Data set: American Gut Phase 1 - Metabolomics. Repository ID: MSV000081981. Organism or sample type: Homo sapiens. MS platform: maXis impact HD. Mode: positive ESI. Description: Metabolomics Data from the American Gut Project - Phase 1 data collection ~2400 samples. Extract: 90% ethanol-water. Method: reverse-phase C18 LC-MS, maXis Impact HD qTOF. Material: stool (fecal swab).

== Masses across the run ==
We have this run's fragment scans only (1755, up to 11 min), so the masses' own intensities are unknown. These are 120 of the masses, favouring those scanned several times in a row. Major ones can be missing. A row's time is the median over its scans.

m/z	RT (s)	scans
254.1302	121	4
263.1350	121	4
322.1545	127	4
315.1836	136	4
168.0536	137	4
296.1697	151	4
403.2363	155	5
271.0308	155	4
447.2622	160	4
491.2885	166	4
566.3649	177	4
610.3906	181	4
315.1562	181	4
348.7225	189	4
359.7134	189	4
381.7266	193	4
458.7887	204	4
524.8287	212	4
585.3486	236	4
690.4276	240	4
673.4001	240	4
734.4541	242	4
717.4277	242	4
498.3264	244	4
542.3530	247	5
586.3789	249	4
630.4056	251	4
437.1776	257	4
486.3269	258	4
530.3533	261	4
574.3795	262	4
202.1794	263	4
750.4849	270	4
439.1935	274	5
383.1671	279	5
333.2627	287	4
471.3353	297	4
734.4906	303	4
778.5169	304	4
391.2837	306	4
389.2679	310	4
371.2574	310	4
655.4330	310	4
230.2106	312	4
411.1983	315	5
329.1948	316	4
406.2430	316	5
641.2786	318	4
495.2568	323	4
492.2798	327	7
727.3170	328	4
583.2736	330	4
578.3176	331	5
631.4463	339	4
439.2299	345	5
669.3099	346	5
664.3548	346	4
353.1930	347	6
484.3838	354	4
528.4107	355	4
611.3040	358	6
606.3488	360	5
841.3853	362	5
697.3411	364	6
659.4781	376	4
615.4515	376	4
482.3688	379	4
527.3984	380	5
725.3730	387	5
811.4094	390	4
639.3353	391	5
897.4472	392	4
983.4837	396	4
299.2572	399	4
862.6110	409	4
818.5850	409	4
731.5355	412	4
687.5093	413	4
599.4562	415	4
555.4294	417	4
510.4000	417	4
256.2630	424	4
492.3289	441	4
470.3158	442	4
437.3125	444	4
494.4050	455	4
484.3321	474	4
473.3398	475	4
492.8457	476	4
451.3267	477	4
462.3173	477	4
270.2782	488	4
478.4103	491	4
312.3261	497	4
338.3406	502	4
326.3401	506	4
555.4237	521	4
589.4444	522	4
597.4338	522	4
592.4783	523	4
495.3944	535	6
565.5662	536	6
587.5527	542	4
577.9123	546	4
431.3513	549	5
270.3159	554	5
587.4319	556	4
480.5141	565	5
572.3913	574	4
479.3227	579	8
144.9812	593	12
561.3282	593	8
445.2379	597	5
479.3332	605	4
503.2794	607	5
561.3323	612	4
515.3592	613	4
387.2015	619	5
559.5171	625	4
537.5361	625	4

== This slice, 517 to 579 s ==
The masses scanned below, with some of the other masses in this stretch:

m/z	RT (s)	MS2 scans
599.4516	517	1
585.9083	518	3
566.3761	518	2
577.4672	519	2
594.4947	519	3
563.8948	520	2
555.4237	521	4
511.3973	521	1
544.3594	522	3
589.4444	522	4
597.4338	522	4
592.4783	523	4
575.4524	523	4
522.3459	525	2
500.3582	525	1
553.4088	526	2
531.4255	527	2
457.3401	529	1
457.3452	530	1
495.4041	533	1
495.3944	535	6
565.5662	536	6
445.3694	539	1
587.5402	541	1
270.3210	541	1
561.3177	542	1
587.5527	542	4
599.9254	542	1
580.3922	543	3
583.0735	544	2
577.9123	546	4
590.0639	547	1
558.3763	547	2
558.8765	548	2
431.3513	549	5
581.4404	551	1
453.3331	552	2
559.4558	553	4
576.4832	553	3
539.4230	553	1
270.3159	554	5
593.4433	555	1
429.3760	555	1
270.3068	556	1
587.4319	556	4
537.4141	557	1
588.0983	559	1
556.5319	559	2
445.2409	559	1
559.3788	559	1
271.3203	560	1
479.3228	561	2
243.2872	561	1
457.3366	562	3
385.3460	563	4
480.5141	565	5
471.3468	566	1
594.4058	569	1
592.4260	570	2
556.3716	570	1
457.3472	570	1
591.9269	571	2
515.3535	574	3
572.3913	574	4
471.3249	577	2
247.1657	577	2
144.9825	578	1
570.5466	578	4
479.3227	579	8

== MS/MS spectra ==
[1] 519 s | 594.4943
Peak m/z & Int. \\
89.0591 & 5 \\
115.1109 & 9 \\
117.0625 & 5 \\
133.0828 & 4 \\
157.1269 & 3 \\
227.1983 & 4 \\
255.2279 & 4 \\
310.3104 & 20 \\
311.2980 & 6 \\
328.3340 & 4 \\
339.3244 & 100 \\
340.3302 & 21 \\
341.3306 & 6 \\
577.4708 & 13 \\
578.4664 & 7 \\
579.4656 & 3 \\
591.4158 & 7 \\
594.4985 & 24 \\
Tentative composition C32H68NO8+. Much of the strong signal is not assigned to this ion.

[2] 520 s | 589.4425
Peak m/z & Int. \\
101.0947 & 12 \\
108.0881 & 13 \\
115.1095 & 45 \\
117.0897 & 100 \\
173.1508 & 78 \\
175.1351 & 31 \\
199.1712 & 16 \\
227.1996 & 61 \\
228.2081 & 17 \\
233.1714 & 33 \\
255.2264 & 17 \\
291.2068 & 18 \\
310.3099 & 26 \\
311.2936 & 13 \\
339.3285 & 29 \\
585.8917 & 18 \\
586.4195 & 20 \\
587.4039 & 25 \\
Tentative composition C36H61O6+. A better scan would help confirm this.

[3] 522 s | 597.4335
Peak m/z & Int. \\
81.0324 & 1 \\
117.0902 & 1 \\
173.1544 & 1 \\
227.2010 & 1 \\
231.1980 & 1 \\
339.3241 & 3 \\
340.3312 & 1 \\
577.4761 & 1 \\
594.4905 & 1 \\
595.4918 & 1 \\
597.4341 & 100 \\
Tentative composition C32H62NaO8+. Another ion of the same compound would help confirm this.
Assigned peaks:
81.0324 C5H5O+
117.0902 C6H13O2+
227.2010 C14H27O2+
339.3241 C22H43O2+
597.4341 C32H62NaO8+ (precursor)

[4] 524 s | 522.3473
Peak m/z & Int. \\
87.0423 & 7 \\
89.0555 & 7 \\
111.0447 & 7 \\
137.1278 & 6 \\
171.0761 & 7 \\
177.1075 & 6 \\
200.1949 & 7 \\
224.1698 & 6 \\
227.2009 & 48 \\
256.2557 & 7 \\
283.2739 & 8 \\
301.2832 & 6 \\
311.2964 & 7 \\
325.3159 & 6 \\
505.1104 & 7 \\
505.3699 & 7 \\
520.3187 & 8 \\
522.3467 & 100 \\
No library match. Formula: undetermined. Fragments with one fitting formula: 111.0447 C6H7O2+.

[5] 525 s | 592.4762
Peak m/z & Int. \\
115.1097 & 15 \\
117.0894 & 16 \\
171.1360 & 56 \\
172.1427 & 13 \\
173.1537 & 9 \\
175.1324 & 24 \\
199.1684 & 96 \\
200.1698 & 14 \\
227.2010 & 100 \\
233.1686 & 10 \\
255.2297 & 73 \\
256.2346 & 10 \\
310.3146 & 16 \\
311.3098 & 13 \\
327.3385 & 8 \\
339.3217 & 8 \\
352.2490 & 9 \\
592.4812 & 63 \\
Tentative composition C32H66NO8+. Another ion of the same compound would help confirm this.

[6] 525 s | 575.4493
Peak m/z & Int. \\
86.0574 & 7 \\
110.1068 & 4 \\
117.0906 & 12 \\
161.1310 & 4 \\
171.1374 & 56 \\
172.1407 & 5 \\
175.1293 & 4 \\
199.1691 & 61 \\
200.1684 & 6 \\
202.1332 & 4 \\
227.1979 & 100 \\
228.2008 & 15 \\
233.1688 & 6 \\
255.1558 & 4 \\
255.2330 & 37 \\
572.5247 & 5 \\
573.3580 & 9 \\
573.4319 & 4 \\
Tentative composition C32H63O8+. A better scan would help confirm this.

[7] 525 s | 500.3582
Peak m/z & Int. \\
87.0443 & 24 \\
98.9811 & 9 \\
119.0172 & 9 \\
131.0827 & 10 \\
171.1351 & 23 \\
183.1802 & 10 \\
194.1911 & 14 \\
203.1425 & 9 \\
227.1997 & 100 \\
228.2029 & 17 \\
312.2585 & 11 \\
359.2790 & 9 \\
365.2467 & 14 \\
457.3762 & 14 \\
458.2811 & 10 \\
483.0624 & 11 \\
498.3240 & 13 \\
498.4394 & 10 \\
Tentative composition C27H50NO7+.
Assigned peaks:
87.0443 C4H7O2+
194.1911 C13H24N+
203.1425 C14H19O+
227.1997 C14H27O2+
359.2790 C20H39O5+

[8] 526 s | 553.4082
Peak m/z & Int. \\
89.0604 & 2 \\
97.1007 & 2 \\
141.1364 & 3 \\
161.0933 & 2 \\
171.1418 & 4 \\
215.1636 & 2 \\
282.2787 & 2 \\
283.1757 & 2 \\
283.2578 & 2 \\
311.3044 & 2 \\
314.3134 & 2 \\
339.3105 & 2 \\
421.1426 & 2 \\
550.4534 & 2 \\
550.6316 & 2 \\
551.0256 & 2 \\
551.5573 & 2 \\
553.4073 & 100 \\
Tentative composition C30H58NaO7+. A better scan would help confirm this.

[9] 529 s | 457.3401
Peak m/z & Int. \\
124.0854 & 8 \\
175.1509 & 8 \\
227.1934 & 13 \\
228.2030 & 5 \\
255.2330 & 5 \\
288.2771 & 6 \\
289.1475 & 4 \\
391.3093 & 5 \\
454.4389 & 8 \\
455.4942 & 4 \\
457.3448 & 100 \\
Tentative composition C28H45N2O3+. A better scan would help confirm this.

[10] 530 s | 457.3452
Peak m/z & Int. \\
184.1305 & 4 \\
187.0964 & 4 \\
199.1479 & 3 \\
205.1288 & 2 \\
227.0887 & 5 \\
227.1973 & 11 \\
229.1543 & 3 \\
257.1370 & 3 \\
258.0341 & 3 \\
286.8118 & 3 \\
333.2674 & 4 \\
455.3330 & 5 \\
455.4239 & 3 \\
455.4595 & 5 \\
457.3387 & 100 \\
Tentative composition C28H45N2O3+. A better scan would help confirm this.

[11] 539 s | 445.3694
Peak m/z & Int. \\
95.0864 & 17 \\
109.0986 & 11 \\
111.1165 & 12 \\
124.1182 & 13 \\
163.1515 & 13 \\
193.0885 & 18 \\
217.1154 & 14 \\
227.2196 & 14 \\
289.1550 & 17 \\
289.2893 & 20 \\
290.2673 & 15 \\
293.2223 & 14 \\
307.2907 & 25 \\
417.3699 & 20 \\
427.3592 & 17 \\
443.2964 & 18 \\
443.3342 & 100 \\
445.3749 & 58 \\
Tentative composition C29H49O3+. A better scan would help confirm this.

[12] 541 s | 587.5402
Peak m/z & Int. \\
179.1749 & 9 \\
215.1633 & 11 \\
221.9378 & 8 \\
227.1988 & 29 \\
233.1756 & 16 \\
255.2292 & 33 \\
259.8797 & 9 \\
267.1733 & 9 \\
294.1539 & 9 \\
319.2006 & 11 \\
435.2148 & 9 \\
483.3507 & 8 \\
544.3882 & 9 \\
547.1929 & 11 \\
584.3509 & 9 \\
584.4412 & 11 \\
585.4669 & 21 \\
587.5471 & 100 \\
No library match. Formula: undetermined.

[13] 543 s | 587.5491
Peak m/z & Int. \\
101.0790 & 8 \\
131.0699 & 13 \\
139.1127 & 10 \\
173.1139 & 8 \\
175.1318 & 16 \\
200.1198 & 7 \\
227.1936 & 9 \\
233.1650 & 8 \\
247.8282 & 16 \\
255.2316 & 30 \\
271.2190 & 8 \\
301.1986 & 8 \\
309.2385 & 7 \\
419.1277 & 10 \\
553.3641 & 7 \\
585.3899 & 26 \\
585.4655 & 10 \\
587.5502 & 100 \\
Tentative composition C36H72N2NaO2+. Another ion of the same compound would help confirm this.

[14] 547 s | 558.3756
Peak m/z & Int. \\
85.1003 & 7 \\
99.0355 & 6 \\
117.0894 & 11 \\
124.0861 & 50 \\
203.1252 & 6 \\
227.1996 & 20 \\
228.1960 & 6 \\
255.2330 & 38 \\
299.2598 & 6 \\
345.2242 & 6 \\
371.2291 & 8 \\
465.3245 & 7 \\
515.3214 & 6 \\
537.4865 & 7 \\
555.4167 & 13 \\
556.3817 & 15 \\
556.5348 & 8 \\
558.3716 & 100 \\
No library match. Formula: undetermined. Fragments with one fitting formula: 124.0861 C6H10N3+, 85.1003 C6H13+.

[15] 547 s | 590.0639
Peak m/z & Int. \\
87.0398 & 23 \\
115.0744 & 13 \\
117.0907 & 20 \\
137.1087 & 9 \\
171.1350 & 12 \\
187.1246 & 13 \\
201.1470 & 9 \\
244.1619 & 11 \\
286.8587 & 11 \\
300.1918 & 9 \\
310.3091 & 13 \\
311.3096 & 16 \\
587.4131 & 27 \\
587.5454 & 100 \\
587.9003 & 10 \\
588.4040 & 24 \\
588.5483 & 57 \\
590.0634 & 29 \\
Likely inorganic or metal-containing ion. A better scan would help confirm this.

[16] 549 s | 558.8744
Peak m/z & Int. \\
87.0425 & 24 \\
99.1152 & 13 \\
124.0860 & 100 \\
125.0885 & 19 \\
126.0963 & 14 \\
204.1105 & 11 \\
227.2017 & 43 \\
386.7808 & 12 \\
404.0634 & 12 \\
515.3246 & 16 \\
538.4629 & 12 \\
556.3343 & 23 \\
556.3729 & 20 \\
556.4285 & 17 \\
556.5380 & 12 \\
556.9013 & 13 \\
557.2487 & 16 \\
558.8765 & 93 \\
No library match. Formula: undetermined. Fragments with one fitting formula: 124.0860 C6H10N3+.

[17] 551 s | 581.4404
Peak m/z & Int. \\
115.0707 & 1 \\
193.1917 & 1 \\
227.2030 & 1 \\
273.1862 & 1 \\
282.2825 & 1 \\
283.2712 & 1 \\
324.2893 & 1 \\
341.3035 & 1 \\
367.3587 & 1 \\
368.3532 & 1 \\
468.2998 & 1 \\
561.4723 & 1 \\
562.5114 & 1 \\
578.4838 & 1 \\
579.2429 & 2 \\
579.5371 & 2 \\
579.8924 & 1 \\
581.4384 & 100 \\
Tentative composition C32H62NaO7+. Another ion of the same compound would help confirm this.

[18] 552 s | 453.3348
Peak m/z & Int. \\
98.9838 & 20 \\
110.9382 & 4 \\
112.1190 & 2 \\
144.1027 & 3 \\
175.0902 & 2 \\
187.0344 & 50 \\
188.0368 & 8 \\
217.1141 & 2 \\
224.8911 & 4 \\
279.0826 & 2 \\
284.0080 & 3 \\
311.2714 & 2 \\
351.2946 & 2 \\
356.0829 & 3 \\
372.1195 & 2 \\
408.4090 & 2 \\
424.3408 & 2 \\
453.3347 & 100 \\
Ion formula C30H45O3+; adduct and structure open. A better scan would help confirm this.

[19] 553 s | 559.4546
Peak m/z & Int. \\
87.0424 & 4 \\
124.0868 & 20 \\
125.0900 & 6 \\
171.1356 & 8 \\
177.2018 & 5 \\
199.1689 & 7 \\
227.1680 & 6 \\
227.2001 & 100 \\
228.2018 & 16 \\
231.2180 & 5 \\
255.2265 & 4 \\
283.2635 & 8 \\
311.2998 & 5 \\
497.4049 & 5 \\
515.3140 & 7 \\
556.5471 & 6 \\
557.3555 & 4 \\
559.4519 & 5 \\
Tentative composition C32H63O7+. A better scan would help confirm this.
Candidates for C32H62O7 [M+H]+, with the chance of each:
CCCCCCCCCCCC(=O)OCCOCCOCCOCCOC(=O)CCCCCCCCCCC: 0.11
CCOC(=O)C(COCCOCCOCC(CC(C)(C)C)(C(=O)OCC)C(C)(C)C)(CC(C)(C)C)C(C)(C)C: 0.03
something else: 0.86
Assigned peaks:
199.1689 C12H23O2+
227.2001 C14H27O2+
283.2635 C18H35O2+
559.4519 C32H63O7+ (precursor)

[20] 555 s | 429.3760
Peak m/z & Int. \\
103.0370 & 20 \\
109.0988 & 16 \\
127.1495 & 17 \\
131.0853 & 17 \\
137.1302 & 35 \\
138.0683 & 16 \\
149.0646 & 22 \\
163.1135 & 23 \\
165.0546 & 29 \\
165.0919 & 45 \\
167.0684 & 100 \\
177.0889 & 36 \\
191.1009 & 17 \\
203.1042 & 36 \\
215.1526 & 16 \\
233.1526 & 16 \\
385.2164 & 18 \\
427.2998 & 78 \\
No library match. Formula: undetermined. Fragments with one fitting formula: 131.0853 C10H11+.

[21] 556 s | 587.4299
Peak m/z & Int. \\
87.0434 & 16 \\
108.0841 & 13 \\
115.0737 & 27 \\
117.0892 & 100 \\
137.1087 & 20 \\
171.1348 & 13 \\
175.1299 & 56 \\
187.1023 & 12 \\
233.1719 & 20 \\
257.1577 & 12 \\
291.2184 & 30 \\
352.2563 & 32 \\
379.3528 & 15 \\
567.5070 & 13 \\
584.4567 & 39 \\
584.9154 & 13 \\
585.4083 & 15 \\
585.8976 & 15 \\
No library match. Formula: undetermined. Fragments with one fitting formula: 87.0434 C4H7O2+.

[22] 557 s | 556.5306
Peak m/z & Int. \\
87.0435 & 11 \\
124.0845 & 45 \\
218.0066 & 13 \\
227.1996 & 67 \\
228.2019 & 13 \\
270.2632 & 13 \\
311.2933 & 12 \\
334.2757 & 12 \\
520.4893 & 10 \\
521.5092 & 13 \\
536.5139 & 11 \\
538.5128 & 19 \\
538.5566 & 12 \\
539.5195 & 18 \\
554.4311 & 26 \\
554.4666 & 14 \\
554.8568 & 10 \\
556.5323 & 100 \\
Tentative composition C34H70NO4+.

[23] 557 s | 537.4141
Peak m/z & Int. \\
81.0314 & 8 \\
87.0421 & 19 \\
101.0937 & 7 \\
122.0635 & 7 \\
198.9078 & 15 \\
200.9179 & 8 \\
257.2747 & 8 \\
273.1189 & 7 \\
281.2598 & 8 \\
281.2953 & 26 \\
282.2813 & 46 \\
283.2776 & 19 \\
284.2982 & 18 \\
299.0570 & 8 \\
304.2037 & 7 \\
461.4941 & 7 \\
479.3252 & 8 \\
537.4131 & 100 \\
Tentative composition C30H58NaO6+. Another ion of the same compound would help confirm this.

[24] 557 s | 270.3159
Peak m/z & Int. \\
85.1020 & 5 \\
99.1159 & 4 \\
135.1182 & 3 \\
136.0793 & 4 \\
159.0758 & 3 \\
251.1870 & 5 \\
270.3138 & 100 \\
Ion formula C18H40N+; adduct and structure open.

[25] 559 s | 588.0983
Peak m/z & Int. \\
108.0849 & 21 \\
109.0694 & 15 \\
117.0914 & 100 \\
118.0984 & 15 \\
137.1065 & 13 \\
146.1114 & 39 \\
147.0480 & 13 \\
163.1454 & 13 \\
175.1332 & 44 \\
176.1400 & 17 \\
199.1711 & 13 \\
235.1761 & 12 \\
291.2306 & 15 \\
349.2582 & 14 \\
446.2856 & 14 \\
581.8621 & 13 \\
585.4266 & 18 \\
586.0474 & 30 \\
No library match. Formula: undetermined. Fragments with one fitting formula: 137.1065 C8H13N2+, 117.0914 C6H13O2+.

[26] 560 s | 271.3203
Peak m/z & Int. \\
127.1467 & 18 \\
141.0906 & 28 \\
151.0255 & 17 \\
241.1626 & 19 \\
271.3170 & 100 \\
Tentative composition C18H40N+. The selected precursor is its M+1 isotope peak.

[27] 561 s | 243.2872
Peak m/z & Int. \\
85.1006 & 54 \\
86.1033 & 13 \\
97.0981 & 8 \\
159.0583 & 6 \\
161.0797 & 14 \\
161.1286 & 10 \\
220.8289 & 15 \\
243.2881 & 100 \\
Tentative composition C16H36N+. The selected precursor is its M+1 isotope peak.

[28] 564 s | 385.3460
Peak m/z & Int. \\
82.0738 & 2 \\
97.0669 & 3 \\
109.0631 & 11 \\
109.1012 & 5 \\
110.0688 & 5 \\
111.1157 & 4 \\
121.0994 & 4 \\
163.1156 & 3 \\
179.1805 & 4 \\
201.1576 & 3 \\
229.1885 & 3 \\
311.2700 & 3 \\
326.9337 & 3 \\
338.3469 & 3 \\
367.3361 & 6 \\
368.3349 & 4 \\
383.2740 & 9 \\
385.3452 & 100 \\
Tentative composition C27H45O+.

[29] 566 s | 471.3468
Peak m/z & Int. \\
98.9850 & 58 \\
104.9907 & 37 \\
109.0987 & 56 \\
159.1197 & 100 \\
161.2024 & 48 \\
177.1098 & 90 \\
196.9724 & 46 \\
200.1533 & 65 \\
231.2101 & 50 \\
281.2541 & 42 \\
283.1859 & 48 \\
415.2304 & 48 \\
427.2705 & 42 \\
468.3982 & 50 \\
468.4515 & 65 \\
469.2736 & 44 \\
Tentative composition C30H47O4+. A better scan would help confirm this.

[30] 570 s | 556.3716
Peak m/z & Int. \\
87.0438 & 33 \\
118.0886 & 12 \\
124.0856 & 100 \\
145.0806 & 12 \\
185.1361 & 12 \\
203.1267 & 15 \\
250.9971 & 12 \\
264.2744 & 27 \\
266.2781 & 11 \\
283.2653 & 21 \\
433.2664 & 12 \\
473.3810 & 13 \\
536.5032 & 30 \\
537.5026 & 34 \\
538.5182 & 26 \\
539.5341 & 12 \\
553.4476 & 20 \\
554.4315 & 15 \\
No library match. Formula: undetermined. Fragments with one fitting formula: 87.0438 C4H7O2+.

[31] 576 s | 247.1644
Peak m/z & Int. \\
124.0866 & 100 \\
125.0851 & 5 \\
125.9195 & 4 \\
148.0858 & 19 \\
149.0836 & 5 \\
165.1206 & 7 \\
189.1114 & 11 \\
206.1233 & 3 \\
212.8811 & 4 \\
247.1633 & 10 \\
Tentative composition C11H23N2O4+. A better scan would help confirm this. Much of the strong signal is not assigned to this ion.

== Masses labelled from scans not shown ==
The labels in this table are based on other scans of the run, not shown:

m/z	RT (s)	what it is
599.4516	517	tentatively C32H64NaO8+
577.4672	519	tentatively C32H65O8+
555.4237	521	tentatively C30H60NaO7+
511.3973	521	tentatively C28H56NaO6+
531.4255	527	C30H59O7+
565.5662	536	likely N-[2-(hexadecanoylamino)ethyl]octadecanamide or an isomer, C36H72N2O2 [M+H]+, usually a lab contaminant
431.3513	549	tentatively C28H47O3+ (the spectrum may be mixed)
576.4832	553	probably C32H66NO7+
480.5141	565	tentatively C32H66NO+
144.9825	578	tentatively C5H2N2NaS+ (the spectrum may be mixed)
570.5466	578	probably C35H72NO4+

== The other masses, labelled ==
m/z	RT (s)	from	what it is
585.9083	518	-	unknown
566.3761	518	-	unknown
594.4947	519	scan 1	tentatively C32H68NO8+ (the spectrum may be mixed)
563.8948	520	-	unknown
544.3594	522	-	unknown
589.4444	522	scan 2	tentatively C36H61O6+
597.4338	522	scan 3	tentatively C32H62NaO8+
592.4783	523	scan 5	tentatively C32H66NO8+
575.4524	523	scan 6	tentatively C32H63O8+
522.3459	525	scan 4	unknown
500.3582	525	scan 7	tentatively C27H50NO7+
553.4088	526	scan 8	tentatively C30H58NaO7+
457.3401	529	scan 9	tentatively C28H45N2O3+
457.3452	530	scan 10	tentatively C28H45N2O3+
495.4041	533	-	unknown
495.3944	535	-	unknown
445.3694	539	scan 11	tentatively C29H49O3+
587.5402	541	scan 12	unknown
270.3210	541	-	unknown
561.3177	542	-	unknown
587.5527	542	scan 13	tentatively C36H72N2NaO2+
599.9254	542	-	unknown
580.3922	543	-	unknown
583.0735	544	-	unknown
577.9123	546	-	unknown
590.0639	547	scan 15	probably an inorganic or metal-containing ion
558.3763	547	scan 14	unknown
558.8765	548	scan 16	unknown
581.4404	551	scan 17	tentatively C32H62NaO7+
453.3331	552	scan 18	probably C30H45O3+
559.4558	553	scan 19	tentatively C32H63O7+
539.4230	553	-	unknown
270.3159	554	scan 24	probably C18H40N+
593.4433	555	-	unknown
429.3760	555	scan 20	unknown
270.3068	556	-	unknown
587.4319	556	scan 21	unknown
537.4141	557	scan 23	tentatively C30H58NaO6+
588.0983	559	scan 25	unknown
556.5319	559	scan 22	tentatively C34H70NO4+
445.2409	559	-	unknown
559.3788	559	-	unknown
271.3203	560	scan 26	perhaps an isotope peak of C18H40N+
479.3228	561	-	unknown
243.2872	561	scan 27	perhaps an isotope peak of C16H36N+
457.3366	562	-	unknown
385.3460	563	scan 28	tentatively C27H45O+
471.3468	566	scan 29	tentatively C30H47O4+
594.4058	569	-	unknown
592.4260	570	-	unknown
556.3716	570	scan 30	unknown
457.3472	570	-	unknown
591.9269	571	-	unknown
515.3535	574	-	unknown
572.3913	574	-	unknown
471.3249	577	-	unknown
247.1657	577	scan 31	tentatively C11H23N2O4+ (the spectrum may be mixed)
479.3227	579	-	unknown